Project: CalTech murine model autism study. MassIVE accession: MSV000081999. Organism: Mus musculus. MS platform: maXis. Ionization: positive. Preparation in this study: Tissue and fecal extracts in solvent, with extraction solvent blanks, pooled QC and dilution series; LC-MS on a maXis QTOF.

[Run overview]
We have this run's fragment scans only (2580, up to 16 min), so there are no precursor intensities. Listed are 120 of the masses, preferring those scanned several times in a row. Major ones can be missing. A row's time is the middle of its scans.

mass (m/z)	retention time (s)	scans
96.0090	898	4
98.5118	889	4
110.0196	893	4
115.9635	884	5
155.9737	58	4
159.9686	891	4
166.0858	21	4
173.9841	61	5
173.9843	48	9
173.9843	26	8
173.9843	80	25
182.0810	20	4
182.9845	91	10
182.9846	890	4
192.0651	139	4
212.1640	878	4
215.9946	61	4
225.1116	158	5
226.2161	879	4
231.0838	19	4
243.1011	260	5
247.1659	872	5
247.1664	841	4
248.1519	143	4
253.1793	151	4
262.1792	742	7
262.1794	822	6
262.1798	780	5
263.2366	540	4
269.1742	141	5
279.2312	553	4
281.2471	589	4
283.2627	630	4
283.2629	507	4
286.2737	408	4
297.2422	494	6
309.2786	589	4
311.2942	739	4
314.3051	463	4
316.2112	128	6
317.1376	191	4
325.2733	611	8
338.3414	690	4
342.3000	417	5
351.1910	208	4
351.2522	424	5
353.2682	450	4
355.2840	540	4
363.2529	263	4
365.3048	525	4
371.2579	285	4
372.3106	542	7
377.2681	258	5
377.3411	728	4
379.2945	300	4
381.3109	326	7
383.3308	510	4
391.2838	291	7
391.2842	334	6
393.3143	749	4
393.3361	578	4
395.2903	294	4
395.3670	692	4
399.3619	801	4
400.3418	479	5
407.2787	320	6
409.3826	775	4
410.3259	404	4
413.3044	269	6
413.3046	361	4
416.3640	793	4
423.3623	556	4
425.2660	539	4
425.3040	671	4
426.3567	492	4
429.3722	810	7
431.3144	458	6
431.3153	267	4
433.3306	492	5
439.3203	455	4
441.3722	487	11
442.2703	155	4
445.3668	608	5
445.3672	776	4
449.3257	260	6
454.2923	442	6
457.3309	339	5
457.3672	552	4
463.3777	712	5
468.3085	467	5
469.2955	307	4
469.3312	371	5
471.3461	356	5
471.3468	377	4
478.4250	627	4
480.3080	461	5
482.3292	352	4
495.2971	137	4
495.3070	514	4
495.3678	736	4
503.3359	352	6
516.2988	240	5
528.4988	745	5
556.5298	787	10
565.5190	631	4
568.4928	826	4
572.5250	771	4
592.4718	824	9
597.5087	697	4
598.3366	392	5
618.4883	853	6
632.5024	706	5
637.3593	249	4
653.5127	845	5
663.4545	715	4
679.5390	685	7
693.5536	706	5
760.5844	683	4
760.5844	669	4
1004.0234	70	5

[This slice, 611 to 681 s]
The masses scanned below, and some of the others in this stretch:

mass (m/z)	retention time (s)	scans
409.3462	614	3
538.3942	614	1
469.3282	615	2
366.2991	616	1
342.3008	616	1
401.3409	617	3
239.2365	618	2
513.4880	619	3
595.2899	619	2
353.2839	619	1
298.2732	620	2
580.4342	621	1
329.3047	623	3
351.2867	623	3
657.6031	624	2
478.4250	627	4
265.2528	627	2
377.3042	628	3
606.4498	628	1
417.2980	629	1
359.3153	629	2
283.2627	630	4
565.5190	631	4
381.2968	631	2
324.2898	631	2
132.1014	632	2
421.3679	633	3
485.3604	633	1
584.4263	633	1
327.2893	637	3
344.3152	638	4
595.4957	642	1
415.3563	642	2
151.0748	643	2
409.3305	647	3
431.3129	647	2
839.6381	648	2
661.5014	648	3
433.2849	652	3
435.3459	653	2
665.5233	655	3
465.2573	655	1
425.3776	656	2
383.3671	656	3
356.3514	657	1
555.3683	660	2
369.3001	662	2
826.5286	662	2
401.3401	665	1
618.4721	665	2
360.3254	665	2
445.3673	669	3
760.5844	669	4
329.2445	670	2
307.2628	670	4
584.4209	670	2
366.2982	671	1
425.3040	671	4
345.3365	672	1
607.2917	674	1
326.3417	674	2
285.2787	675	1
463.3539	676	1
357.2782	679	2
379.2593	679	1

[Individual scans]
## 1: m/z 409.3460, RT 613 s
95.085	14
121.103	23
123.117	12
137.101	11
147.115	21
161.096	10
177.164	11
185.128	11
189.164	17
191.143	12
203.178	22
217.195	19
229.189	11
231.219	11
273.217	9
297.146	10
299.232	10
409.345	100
Tentative composition C29H45O+. This scan alone may not settle the call.

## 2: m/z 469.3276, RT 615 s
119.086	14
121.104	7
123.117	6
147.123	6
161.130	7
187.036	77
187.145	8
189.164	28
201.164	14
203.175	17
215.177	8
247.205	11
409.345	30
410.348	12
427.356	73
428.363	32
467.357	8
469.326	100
Tentative composition C28H46NaO4+.

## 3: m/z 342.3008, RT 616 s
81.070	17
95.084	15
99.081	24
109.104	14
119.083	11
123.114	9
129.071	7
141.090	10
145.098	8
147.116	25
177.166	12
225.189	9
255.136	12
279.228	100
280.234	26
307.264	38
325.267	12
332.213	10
The ion is C20H40NO3+. This scan alone may not settle the call. Some main peaks are unassigned, so the spectrum may be mixed.

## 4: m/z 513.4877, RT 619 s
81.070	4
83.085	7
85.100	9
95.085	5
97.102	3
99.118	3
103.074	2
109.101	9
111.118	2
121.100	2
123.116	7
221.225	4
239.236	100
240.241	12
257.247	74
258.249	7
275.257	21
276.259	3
The ion is C32H65O4+. Confidence 1.00. Class: Fatty Acyls.
Assigned peaks:
- 275.257 C16H35O3+
- 257.247 C16H33O2+
- 239.236 C16H31O+
- 123.116 C9H15+
- 109.101 C8H13+
- 95.085 C7H11+
- 85.100 C6H13+
- 83.085 C6H11+
- 81.070 C6H9+

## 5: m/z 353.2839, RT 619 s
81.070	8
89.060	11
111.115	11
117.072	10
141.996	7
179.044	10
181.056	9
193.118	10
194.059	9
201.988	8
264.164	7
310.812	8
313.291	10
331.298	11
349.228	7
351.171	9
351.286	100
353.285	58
Fragments with one fitting formula: 89.060 C4H9O2+, 81.070 C6H9+. No formula scored well. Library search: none.

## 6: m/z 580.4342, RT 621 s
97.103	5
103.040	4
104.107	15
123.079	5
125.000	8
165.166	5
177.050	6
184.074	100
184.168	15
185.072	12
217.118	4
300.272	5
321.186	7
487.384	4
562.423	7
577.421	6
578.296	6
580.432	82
Lipid: LPC 22:0 (C30H62NO7P, [M+H]+).
Assigned peaks:
- 580.432 C30H63NO7P+ precursor
- 562.423 C30H61NO6P+ (loss of H2O)
- 184.168 C11H22NO+
- 125.000 C2H6O4P+
- 104.107 C5H14NO+
- 103.040 C4H7O3+

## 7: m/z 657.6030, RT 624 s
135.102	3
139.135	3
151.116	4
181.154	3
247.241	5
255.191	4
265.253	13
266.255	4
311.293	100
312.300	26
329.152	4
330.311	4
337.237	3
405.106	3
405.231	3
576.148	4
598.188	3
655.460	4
The ion is C40H81O6+. Confidence 0.99. Class: Fatty Acyls.
Assigned peaks:
- 311.293 C20H39O2+
- 247.241 C18H31+

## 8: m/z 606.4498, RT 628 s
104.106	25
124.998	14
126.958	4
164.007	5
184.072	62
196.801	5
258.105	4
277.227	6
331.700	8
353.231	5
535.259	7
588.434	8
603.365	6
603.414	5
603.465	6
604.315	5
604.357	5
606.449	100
Level 3: LPC 24:1 | C32H64NO7P | [M+H]+.
Assigned peaks:
- 606.449 C32H65NO7P+ precursor
- 184.072 C5H15NO4P+
- 126.958 C4O3P+
- 104.106 C5H14NO+

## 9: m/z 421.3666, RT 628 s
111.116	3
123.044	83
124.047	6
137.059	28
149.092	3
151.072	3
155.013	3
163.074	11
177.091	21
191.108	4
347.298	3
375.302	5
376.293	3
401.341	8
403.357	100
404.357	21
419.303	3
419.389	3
Likely formula C27H48O3 ([M+H]+, ion C27H49O3+). Confidence 0.93.
Assigned peaks:
- 403.357 C27H47O2+ (loss of H2O)
- 177.091 C11H13O2+
- 163.074 C10H11O2+
- 137.059 C8H9O2+
- 123.044 C7H7O2+

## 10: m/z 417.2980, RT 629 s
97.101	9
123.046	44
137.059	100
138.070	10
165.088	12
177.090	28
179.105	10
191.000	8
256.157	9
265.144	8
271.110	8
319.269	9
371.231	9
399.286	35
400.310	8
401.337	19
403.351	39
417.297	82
Neutral losses: H2O to 399.286. Fragments with one fitting formula: 97.101 C7H13+. No formula scored well. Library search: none.

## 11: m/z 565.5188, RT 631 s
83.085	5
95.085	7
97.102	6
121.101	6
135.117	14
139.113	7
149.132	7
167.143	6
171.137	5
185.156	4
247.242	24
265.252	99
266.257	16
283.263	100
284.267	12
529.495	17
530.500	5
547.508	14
The ion is C36H69O4+. Confidence 1.00. Class: Fatty Acyls.
Assigned peaks:
- 547.508 C36H67O3+ (loss of H2O)
- 529.495 C36H65O2+ (loss of 2 H2O)
- 283.263 C18H35O2+
- 265.252 C18H33O+
- 247.242 C18H31+
- 171.137 C10H19O2+
- 167.143 C11H19O+
- 149.132 C11H17+
- 135.117 C10H15+
- 121.101 C9H13+
- 97.102 C7H13+
- 95.085 C7H11+
- 83.085 C6H11+

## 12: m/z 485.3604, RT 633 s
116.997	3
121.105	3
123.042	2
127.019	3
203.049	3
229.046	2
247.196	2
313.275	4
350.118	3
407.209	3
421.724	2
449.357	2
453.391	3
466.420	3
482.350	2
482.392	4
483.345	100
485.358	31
Tentative composition C29H50NaO4+. This ion alone may not settle the call.

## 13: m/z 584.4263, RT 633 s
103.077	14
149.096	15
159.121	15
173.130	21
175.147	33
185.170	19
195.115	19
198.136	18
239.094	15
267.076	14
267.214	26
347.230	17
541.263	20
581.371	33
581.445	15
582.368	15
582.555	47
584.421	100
Fragments with one fitting formula: 149.096 C10H13O+. No formula scored well. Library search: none.

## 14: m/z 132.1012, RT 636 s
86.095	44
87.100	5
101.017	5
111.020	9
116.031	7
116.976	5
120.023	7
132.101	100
Likely formula C6H13NO2 ([M+H]+, ion C6H14NO2+). This scan alone may not settle the call. Confidence 0.79.
Assigned peaks:
- 132.101 C6H14NO2+ precursor
- 86.095 C5H12N+ (loss of CH2O2)
Ranked candidates for C6H13NO2 [M+H]+:
- 0.13 Leucine, CC(C)CC(N)C(=O)O
- 0.03 Isoleucine, CCC(C)C(N)C(=O)O
- 0.84 something else

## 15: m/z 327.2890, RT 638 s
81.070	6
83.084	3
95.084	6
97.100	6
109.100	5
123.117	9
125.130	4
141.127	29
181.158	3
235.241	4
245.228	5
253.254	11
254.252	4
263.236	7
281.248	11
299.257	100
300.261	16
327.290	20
Likely formula C20H38O3 ([M+H]+, ion C20H39O3+). Confidence 0.98. Class: Fatty Acyls.
Assigned peaks:
- 327.290 C20H39O3+ precursor
- 299.257 C18H35O3+ (loss of C2H4)
- 281.248 C18H33O2+ (loss of C2H6O)
- 263.236 C18H31O+
- 141.127 C9H17O+ (loss of C11H22O2)
- 123.117 C9H15+
- 109.100 C8H13+
- 97.100 C7H13+
- 81.070 C6H9+
Ranked candidates for C20H38O3 [M+H]+:
- 0.25 ethyl 10-oxooctadecanoate, CCCCCCCCC(=O)CCCCCCCCC(=O)OCC
- 0.75 something else

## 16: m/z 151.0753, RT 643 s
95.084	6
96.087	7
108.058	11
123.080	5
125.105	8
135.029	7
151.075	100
Tentative composition C9H11O2+.

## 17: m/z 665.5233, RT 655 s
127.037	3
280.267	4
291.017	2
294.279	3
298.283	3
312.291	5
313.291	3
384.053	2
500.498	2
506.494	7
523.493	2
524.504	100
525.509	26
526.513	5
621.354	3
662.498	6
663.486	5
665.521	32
Likely formula C35H73N2O7P ([M+H]+, ion C35H74N2O7P+). Confidence 0.94. Class: Organic phosphoric acids and derivatives.
Assigned peaks:
- 665.521 C35H74N2O7P+ precursor
- 524.504 C33H66NO3+ (loss of C2H8NO4P)

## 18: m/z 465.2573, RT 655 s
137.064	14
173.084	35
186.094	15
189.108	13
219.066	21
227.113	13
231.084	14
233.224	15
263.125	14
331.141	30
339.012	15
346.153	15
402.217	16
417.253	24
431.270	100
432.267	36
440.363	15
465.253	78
Neutral losses: H2S to 431.270, CH4S to 417.253. No formula scored well. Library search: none.

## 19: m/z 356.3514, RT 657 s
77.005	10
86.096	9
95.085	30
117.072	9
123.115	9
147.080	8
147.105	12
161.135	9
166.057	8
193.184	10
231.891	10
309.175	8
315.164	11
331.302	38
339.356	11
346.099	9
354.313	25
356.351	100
Tentative composition C22H46NO2+.

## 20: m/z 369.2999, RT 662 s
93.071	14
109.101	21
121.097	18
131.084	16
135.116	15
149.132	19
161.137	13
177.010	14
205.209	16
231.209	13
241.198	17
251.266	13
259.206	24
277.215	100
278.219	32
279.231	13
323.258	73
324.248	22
Tentative composition C22H41O4+. Some main peaks are unassigned, so the spectrum may be mixed.

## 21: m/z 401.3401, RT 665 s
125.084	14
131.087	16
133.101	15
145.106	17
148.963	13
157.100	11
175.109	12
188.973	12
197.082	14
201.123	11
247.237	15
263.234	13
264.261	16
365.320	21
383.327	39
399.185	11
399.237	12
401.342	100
Tentative composition C27H45O2+.

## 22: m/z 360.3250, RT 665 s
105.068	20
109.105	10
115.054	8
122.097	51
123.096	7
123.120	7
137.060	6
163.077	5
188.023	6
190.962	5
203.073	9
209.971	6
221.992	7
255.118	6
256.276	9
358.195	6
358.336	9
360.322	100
Fragments with one fitting formula: 137.060 C8H9O2+, 115.054 C9H7+. No formula scored well. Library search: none.

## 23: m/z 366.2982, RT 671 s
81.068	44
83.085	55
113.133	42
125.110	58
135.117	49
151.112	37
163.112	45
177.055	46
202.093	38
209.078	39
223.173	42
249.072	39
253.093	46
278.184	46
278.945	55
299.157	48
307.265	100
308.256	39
Fragments with one fitting formula: 83.085 C6H11+. No formula scored well. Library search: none.

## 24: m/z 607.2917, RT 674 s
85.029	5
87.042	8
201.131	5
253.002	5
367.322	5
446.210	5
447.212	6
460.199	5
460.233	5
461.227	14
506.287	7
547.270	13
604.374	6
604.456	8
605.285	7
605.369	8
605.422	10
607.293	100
Neutral losses: C2H4O2 to 547.270. Fragments with one fitting formula: 85.029 C4H5O2+. No formula scored well. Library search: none.

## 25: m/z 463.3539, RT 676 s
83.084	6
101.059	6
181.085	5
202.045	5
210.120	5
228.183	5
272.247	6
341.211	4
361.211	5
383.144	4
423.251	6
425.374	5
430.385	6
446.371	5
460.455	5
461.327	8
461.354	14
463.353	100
Fragments with one fitting formula: 101.059 C5H9O2+. No formula scored well. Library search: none.

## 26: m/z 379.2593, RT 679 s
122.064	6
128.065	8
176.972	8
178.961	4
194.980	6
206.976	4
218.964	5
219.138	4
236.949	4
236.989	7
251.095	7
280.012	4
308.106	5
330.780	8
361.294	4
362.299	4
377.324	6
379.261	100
Tentative composition C24H36NaO2+. This ion alone may not settle the call.

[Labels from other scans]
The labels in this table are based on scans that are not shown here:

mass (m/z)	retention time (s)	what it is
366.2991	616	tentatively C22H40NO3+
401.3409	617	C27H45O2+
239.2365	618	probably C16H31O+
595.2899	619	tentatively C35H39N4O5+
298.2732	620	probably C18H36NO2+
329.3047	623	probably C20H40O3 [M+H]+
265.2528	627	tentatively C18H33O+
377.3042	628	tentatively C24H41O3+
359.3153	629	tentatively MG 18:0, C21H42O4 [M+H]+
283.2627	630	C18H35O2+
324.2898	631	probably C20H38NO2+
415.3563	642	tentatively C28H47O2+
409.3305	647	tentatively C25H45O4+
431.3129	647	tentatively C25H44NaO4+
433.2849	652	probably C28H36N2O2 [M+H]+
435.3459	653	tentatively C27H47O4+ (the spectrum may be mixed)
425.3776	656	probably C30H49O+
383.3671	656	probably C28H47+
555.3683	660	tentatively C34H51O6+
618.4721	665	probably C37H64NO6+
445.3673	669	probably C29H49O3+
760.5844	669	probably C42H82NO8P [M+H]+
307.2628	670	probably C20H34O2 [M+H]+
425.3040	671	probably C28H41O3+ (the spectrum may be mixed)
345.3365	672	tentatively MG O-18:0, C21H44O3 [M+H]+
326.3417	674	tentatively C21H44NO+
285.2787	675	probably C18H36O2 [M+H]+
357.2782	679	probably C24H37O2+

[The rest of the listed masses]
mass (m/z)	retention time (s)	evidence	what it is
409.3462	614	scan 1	tentatively C29H45O+
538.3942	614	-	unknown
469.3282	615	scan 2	tentatively C28H46NaO4+
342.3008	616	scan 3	probably C20H40NO3+ (the spectrum may be mixed)
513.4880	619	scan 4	C32H65O4+
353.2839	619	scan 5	unknown
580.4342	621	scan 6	LPC 22:0, C30H62NO7P [M+H]+
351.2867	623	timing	probably [M+Na]+ of the molecule that gives 329.3047 (C20H40O3)
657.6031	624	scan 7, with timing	probably [2M+H]+ of the molecule that gives 329.3047 (C20H40O3)
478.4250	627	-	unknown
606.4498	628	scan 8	LPC 24:1, C32H64NO7P [M+H]+
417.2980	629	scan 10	unknown
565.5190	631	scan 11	C36H69O4+
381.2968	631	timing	probably [M+Na]+ of the molecule that gives 359.3153 (tentatively MG 18:0)
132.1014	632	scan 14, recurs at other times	probably C6H13NO2 [M+H]+ (perhaps background, or a peak's tail)
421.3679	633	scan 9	probably C27H48O3 [M+H]+
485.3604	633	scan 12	tentatively C29H50NaO4+
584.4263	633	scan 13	unknown
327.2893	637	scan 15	probably C20H38O3 [M+H]+
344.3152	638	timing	probably [M+NH4]+ of the molecule that gives 327.2893 (C20H38O3)
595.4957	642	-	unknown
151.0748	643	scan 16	tentatively C9H11O2+
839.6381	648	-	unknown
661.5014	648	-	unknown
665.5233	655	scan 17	probably C35H73N2O7P [M+H]+
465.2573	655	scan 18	unknown
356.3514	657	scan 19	tentatively C22H46NO2+
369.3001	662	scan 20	tentatively C22H41O4+ (the spectrum may be mixed)
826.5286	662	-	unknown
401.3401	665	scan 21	tentatively C27H45O2+
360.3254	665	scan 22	unknown
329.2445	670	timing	probably [M+Na]+ of the molecule that gives 307.2628 (C20H34O2)
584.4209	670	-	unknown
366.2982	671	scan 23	unknown
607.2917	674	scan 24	unknown
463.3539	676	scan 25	unknown
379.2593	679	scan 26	tentatively C24H36NaO2+

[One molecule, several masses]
- At 623 s, 3 masses probably come from one molecule, C20H40O3: 329.3047 [M+H]+, 351.2867 [M+Na]+ and 657.6031 [2M+H]+.
- At 629 s, 2 masses probably come from one molecule, tentatively MG 18:0 (C21H42O4): 359.3153 [M+H]+ and 381.2968 [M+Na]+.
- At 637 s, 2 masses probably come from one molecule, C20H38O3: 327.2893 [M+H]+ and 344.3152 [M+NH4]+.
- At 670 s, 2 masses probably come from one molecule, C20H34O2: 307.2628 [M+H]+ and 329.2445 [M+Na]+.